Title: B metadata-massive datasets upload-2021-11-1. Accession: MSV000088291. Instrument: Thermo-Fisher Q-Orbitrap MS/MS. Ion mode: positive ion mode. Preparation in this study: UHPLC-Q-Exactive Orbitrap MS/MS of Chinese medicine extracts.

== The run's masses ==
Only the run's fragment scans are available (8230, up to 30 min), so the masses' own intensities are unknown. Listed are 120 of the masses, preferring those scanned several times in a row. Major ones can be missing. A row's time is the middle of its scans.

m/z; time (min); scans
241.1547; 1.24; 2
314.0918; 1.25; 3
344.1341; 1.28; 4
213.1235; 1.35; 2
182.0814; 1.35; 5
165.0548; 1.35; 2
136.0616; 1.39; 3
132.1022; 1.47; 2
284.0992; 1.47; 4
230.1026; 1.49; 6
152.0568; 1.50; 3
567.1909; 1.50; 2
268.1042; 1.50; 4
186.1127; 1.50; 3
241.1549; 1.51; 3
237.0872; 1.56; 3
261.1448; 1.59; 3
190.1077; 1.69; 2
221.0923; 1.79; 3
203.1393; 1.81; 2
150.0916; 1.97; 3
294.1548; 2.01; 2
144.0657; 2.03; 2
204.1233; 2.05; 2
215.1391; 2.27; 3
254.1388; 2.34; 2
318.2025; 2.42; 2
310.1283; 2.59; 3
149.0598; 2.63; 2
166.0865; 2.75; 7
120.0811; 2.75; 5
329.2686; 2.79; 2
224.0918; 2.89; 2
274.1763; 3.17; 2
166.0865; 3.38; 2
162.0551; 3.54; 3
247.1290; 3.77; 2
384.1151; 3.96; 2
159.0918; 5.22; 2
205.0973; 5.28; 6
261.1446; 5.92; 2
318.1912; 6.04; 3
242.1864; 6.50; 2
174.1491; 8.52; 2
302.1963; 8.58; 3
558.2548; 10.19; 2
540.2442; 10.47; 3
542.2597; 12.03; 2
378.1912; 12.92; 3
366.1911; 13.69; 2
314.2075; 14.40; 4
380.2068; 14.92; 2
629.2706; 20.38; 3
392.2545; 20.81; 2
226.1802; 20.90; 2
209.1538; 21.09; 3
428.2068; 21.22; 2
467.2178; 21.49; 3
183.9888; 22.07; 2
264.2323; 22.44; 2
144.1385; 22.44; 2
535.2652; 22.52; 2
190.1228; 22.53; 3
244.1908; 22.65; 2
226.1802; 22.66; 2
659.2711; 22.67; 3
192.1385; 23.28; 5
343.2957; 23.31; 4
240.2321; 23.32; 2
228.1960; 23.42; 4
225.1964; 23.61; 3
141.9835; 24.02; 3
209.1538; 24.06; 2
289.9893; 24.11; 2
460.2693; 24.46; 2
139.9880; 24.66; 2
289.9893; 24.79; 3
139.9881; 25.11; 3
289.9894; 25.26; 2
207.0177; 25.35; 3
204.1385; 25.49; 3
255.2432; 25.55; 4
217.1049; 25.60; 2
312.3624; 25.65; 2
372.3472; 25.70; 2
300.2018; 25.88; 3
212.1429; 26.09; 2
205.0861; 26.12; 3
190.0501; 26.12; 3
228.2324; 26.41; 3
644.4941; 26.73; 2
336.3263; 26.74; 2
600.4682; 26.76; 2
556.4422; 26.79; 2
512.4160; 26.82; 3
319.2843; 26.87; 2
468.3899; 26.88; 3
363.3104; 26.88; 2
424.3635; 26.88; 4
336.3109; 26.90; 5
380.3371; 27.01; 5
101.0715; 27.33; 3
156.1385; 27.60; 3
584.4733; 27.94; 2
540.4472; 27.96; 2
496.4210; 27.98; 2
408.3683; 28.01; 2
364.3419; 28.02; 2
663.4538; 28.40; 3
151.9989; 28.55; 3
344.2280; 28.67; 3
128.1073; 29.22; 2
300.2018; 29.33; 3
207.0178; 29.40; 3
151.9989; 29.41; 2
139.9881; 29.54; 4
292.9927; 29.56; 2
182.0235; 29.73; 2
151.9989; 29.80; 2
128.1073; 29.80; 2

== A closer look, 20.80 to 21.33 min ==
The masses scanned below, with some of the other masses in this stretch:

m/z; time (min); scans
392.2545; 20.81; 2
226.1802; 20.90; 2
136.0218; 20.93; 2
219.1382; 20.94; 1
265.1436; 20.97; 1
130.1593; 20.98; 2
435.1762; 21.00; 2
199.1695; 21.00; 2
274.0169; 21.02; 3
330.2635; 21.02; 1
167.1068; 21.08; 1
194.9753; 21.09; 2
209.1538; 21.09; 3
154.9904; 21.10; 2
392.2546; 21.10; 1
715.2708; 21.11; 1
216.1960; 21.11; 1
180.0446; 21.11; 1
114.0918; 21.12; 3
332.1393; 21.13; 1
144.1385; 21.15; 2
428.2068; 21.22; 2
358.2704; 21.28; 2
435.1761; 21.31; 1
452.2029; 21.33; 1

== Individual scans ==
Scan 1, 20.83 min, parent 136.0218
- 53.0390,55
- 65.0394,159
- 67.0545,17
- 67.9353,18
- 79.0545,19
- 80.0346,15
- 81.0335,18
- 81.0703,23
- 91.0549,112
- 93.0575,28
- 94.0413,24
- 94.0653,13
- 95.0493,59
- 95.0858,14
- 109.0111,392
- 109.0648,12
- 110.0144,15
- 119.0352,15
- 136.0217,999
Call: Composition C7H6NS+; not identified further. Confidence 1.00. Class: Benzothiazoles.
Assigned peaks:
- 65.0394: C5H5+ (loss of C2HNS)
- 109.0111: C6H5S+ (loss of HCN)
- 136.0217: precursor

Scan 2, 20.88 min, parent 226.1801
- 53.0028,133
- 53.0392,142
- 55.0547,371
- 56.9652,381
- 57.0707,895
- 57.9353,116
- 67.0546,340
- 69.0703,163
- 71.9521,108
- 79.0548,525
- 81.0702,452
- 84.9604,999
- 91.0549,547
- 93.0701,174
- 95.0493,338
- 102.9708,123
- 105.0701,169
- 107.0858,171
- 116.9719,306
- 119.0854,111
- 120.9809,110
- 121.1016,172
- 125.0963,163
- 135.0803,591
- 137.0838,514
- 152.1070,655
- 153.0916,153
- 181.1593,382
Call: Composition C13H24NO2+; not identified further. Confidence 0.99.
Assigned peaks:
- 53.0028: C3HO+
- 53.0392: C4H5+
- 55.0547: C4H7+
- 57.0707: C4H9+
- 67.0546: C5H7+
- 69.0703: C5H9+
- 79.0548: C6H7+
- 81.0702: C6H9+
- 91.0549: C7H7+
- 93.0701: C7H9+
- 95.0493: C6H7O+
- 105.0701: C8H9+
- 107.0858: C8H11+
- 119.0854: C9H11+
- 121.1016: C9H13+
- 125.0963: C8H13O+
- 137.0838: C8H11NO+•
- 152.1070: C9H14NO+ (loss of C4H10O)
- 153.0916: C9H13O2+ (loss of C4H11N)
- 181.1593: C12H21O+ (loss of CH3NO)

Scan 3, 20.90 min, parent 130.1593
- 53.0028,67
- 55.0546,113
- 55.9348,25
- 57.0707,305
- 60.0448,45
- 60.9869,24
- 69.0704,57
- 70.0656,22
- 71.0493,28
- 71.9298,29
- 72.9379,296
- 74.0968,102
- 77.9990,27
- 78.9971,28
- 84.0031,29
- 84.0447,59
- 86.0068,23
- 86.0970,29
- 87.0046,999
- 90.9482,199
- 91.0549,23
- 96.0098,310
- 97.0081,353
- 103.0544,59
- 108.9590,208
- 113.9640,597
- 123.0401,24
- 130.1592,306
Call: Tentative composition C8H20N+. This spectrum alone may not be enough to confirm it. Some main peaks are unassigned, so the spectrum may be mixed.

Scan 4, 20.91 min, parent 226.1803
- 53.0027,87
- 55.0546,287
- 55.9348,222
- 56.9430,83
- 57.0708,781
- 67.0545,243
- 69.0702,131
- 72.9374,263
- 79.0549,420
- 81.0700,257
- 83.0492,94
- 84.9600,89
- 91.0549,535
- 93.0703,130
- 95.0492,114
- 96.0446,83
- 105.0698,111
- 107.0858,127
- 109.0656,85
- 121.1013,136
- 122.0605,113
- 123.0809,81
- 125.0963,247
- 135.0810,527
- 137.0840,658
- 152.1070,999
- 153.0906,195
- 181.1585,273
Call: Composition C13H24NO2+; not identified further. Confidence 0.99.
Assigned peaks:
- 53.0027: C3HO+
- 55.0546: C4H7+
- 57.0708: C4H9+
- 67.0545: C5H7+
- 69.0702: C5H9+
- 79.0549: C6H7+
- 81.0700: C6H9+
- 83.0492: C5H7O+
- 91.0549: C7H7+
- 93.0703: C7H9+
- 95.0492: C6H7O+
- 96.0446: C5H6NO+
- 105.0698: C8H9+
- 107.0858: C8H11+
- 109.0656: C7H9O+
- 121.1013: C9H13+
- 122.0605: C7H8NO+
- 123.0809: C8H11O+
- 125.0963: C8H13O+
- 137.0840: C8H11NO+•
- 152.1070: C9H14NO+ (loss of C4H10O)
- 153.0906: C9H13O2+ (loss of C4H11N)
- 181.1585: C12H21O+ (loss of CH3NO)

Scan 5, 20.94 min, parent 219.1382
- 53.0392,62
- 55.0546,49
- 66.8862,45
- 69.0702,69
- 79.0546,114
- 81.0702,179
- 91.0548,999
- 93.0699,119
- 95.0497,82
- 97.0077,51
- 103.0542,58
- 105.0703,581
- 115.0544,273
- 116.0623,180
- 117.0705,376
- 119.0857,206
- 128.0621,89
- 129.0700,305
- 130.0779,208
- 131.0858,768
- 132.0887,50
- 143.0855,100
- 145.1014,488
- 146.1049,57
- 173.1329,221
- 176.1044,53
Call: Composition C14H19O2+; not identified further. Confidence 1.00.
Assigned peaks:
- 53.0392: C4H5+
- 55.0546: C4H7+
- 69.0702: C5H9+
- 79.0546: C6H7+
- 81.0702: C6H9+
- 91.0548: C7H7+
- 93.0699: C7H9+
- 95.0497: C6H7O+
- 103.0542: C8H7+
- 105.0703: C8H9+
- 115.0544: C9H7+
- 116.0623: C9H8+•
- 117.0705: C9H9+
- 119.0857: C9H11+
- 129.0700: C10H9+ (loss of C4H10O2)
- 130.0779: C10H10+•
- 131.0858: C10H11+ (loss of C4H8O2)
- 143.0855: C11H11+ (loss of C3H8O2)
- 145.1014: C11H13+ (loss of C3H6O2)
- 173.1329: C13H17+ (loss of CH2O2)

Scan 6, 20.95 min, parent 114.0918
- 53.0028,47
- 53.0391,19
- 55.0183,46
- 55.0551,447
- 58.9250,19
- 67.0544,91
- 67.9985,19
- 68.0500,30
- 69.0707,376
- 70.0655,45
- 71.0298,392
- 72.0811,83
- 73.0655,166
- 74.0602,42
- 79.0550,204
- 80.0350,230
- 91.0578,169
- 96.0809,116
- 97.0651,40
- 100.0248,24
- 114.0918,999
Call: Composition C6H12NO+; not identified further. Confidence 0.99.
Assigned peaks:
- 53.0028: C3HO+
- 53.0391: C4H5+ (loss of C2H7NO)
- 55.0183: C3H3O+ (loss of C3H9N)
- 55.0551: C4H7+ (loss of C2H5NO)
- 67.0544: C5H7+ (loss of CH5NO)
- 68.0500: C4H6N+ (loss of C2H6O)
- 69.0707: C5H9+ (loss of CH3NO)
- 70.0655: C4H8N+ (loss of C2H4O)
- 72.0811: C4H10N+ (loss of C2H2O)
- 73.0655: C4H9O+ (loss of C2H3N)
- 74.0602: C3H8NO+ (loss of C3H4)
- 79.0550: C6H7+ (loss of H2O + NH3)
- 96.0809: C6H10N+ (loss of H2O)
- 97.0651: C6H9O+ (loss of NH3)
- 114.0918: precursor

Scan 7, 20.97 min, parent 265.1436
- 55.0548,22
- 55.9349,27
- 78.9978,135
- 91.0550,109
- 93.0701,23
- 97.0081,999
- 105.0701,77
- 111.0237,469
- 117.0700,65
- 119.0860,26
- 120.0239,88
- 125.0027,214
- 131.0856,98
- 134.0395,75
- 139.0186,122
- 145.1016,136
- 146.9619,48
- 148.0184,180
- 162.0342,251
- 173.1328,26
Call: C15H21O4+; most likely C15H20O4 as [M+H]+. No structure assigned. Some main peaks are unassigned, so the spectrum may be mixed.

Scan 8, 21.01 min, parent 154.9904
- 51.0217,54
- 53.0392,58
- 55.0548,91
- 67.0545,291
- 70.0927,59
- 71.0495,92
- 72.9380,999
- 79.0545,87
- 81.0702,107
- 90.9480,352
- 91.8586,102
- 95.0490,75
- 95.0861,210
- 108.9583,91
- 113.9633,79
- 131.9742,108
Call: Reads as iron adduct ion (FeC4H7N2O+). Confidence 0.95.

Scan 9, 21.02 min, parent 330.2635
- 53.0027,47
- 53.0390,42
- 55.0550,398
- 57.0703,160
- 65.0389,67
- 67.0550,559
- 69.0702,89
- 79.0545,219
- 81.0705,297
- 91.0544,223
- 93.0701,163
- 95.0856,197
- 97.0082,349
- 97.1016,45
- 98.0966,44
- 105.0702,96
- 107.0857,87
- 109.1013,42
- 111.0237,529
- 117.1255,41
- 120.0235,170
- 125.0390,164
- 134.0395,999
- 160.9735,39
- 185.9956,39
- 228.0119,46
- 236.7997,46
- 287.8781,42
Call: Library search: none. No confident formula. Small ions: 107.0857 C8H11+, 105.0702 C8H9+, 95.0856 C7H11+, 93.0701 C7H9+, 91.0544 C7H7+, 81.0705 C6H9+, 79.0545 C6H7+, 69.0702 C5H9+, 65.0389 C5H5+, 57.0703 C4H9+.

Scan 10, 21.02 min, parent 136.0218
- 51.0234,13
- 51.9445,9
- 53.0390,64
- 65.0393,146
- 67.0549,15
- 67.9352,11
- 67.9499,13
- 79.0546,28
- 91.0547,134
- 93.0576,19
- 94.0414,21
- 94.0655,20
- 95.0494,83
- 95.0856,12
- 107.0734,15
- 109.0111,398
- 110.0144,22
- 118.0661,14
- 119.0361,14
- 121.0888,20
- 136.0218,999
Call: Composition C7H6NS+; not identified further. Confidence 1.00. Class: Benzothiazoles.
Assigned peaks:
- 65.0393: C5H5+ (loss of C2HNS)
- 109.0111: C6H5S+ (loss of HCN)
- 136.0218: precursor

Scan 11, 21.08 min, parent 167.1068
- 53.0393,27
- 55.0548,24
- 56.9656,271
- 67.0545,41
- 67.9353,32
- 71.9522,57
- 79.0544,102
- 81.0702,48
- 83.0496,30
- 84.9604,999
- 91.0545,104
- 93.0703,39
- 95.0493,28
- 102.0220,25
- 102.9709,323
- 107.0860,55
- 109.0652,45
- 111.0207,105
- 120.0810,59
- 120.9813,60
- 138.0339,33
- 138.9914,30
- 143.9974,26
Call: Tentative composition C10H15O2+. This spectrum alone may not be enough to confirm it. Some main peaks are unassigned, so the spectrum may be mixed.

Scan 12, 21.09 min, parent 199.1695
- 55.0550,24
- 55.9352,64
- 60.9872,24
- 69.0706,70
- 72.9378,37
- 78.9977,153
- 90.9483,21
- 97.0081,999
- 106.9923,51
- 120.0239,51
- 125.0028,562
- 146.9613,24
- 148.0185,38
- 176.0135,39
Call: Composition C12H23O2+; not identified further. This ion alone may not settle the call. Some main peaks are unassigned, so the spectrum may be mixed.

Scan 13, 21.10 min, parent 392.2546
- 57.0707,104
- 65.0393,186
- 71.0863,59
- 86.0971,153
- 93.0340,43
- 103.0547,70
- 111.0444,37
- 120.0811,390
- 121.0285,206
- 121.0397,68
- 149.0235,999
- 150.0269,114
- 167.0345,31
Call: Tentatively Leu-Leu-Phe, CC(C)CC(N)C(=O)NC(CC(C)C)C(=O)NC(Cc1ccccc1)C(=O)O or a related isomer (C21H33N3O4, [M+H]+). Confidence 0.52. Class: Polypeptides. A better scan would help confirm this.
Candidates for C21H33N3O4 [M+H]+, with the chance of each:
- Leu-Leu-Phe, CC(C)CC(N)C(=O)NC(CC(C)C)C(=O)NC(Cc1ccccc1)C(=O)O: 0.21
- Leu-Ile-Phe, CCC(C)C(NC(=O)C(N)CC(C)C)C(=O)NC(Cc1ccccc1)C(=O)O: 0.09
- Ile-Leu-Phe, CCC(C)C(N)C(=O)NC(CC(C)C)C(=O)NC(Cc1ccccc1)C(=O)O: 0.05
- Ile-Ile-Phe, CCC(C)C(N)C(=O)NC(C(=O)NC(Cc1ccccc1)C(=O)O)C(C)CC: 0.05
- not listed: 0.60
Assigned peaks:
- 57.0707: C4H9+
- 65.0393: C5H5+
- 71.0863: C5H11+
- 86.0971: C5H12N+
- 93.0340: C6H5O+
- 103.0547: C8H7+
- 120.0811: C8H10N+
- 121.0285: C7H5O2+
- 121.0397: C6H5N2O+
- 149.0235: C8H5O3+

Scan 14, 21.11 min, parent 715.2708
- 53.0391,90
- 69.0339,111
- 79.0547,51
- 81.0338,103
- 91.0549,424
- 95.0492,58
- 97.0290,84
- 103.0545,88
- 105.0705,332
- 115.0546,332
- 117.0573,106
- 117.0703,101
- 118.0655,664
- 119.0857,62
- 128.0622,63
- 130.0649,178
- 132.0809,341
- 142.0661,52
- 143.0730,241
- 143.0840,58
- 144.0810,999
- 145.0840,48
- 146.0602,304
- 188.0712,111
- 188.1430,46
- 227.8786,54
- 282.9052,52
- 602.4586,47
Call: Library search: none. Candidate ion formulas, none certain: C35H43N2O14+ 0.25. Small ions: 144.0810 C10H10N+, 132.0809 C9H10N+, 119.0857 C9H11+, 118.0655 C8H8N+, 117.0703 C9H9+, 115.0546 C9H7+, 105.0705 C8H9+, 103.0545 C8H7+, 97.0290 C5H5O2+, 95.0492 C6H7O+, 91.0549 C7H7+, 81.0338 C5H5O+, 79.0547 C6H7+, 69.0339 C4H5O+, 53.0391 C4H5+.

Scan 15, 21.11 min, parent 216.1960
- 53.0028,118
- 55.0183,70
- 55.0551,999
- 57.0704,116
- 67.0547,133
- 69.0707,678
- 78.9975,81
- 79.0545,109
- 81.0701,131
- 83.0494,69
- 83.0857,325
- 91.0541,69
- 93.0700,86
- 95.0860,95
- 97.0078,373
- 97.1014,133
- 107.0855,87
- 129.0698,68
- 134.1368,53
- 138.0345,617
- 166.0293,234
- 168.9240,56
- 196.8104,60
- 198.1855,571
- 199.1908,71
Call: Composition C12H26NO2+; not identified further. Confidence 1.00.
Assigned peaks:
- 53.0028: C3HO+
- 55.0183: C3H3O+
- 55.0551: C4H7+
- 57.0704: C4H9+
- 67.0547: C5H7+
- 69.0707: C5H9+
- 79.0545: C6H7+
- 81.0701: C6H9+
- 83.0494: C5H7O+
- 83.0857: C6H11+
- 91.0541: C7H7+
- 93.0700: C7H9+
- 95.0860: C7H11+
- 97.1014: C7H13+
- 107.0855: C8H11+
- 198.1855: C12H24NO+ (loss of H2O)

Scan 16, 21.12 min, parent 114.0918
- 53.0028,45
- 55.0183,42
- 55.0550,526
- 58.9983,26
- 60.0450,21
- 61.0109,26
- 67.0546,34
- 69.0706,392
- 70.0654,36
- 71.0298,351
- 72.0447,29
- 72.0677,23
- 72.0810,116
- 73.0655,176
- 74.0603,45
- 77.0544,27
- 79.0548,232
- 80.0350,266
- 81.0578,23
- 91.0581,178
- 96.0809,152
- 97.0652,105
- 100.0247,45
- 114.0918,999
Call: Composition C6H12NO+; not identified further. Confidence 0.99.
Assigned peaks:
- 53.0028: C3HO+
- 55.0183: C3H3O+ (loss of C3H9N)
- 55.0550: C4H7+ (loss of C2H5NO)
- 67.0546: C5H7+ (loss of CH5NO)
- 69.0706: C5H9+ (loss of CH3NO)
- 70.0654: C4H8N+ (loss of C2H4O)
- 72.0447: C3H6NO+ (loss of C3H6)
- 72.0810: C4H10N+ (loss of C2H2O)
- 73.0655: C4H9O+ (loss of C2H3N)
- 74.0603: C3H8NO+ (loss of C3H4)
- 79.0548: C6H7+ (loss of H2O + NH3)
- 96.0809: C6H10N+ (loss of H2O)
- 97.0652: C6H9O+ (loss of NH3)
- 114.0918: precursor

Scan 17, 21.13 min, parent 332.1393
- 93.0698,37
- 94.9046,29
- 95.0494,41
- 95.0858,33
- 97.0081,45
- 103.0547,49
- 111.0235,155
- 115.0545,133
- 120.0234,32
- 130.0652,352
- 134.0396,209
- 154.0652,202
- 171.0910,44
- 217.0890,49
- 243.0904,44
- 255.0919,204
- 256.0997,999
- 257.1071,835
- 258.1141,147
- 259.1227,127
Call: Tentative composition C20H18N3O2+. Confidence 0.61.
Assigned peaks:
- 95.0494: C6H7O+
- 103.0547: C8H7+
- 115.0545: C9H7+
- 130.0652: C9H8N+
- 154.0652: C11H8N+
- 255.0919: C18H11N2+ (loss of C2H7NO2)
- 256.0997: C18H12N2+•
- 257.1071: C18H13N2+ (loss of C2H5NO2)
- 259.1227: C18H15N2+ (loss of C2H3NO2)

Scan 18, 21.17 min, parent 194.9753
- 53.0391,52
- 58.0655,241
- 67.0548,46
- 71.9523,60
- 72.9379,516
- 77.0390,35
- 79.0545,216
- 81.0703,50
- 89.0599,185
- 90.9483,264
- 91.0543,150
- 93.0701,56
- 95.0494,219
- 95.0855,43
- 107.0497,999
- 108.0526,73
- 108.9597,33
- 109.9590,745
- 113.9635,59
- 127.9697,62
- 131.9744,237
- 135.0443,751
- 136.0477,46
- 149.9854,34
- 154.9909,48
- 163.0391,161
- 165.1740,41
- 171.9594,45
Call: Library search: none. No confident formula.

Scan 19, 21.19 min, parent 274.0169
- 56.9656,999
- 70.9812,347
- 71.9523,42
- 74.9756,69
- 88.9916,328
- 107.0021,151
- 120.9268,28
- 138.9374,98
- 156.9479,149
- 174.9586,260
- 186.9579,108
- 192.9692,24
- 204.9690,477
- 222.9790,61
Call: Likely inorganic or metal-containing ion. Confidence 0.80.

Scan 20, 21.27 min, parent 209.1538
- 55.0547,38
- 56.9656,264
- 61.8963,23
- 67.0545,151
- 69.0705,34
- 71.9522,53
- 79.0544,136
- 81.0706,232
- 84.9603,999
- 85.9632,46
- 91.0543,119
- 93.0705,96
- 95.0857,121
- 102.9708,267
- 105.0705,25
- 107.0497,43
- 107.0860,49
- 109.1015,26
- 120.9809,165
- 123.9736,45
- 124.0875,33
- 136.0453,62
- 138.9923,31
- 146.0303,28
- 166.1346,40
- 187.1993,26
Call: Tentative composition C13H21O2+. Some main peaks are unassigned, so the spectrum may be mixed.

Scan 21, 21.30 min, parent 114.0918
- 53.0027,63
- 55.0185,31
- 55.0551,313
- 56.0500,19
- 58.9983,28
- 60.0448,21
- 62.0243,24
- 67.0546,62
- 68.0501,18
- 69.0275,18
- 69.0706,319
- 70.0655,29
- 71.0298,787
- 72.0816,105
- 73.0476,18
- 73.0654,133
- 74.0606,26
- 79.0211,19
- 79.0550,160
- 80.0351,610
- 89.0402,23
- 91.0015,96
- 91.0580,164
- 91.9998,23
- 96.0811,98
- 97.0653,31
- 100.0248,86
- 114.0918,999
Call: Composition C6H12NO+; not identified further.

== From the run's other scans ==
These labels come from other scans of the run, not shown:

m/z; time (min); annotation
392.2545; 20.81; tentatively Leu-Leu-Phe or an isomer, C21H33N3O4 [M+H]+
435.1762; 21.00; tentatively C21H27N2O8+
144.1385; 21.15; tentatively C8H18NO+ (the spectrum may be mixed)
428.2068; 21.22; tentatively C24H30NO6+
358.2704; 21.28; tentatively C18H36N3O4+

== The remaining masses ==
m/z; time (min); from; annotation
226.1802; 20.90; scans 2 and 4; C13H24NO2+
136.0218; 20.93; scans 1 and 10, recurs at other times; C7H6NS+ (perhaps background, or a peak's tail)
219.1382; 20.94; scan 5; C14H19O2+
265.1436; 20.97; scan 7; probably C15H20O4 [M+H]+ (the spectrum may be mixed)
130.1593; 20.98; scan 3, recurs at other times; tentatively C8H20N+ (the spectrum may be mixed) (perhaps background, or a peak's tail)
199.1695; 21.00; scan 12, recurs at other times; probably C12H23O2+ (the spectrum may be mixed) (perhaps background, or a peak's tail)
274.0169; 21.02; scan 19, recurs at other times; probably an inorganic or metal-containing ion (perhaps background, or a peak's tail)
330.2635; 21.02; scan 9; not assigned
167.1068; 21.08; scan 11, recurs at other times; tentatively C10H15O2+ (the spectrum may be mixed) (perhaps background, or a peak's tail)
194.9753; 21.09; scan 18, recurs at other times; not assigned (perhaps background, or a peak's tail)
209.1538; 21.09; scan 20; tentatively C13H21O2+ (the spectrum may be mixed)
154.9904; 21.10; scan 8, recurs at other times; probably an iron adduct ion (perhaps background, or a peak's tail)
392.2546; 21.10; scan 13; tentatively Leu-Leu-Phe or an isomer, C21H33N3O4 [M+H]+
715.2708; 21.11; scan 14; not assigned
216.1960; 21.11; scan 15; C12H26NO2+
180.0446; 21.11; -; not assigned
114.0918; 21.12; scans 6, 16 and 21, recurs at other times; C6H12NO+ (perhaps background, or a peak's tail)
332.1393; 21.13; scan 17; tentatively C20H18N3O2+
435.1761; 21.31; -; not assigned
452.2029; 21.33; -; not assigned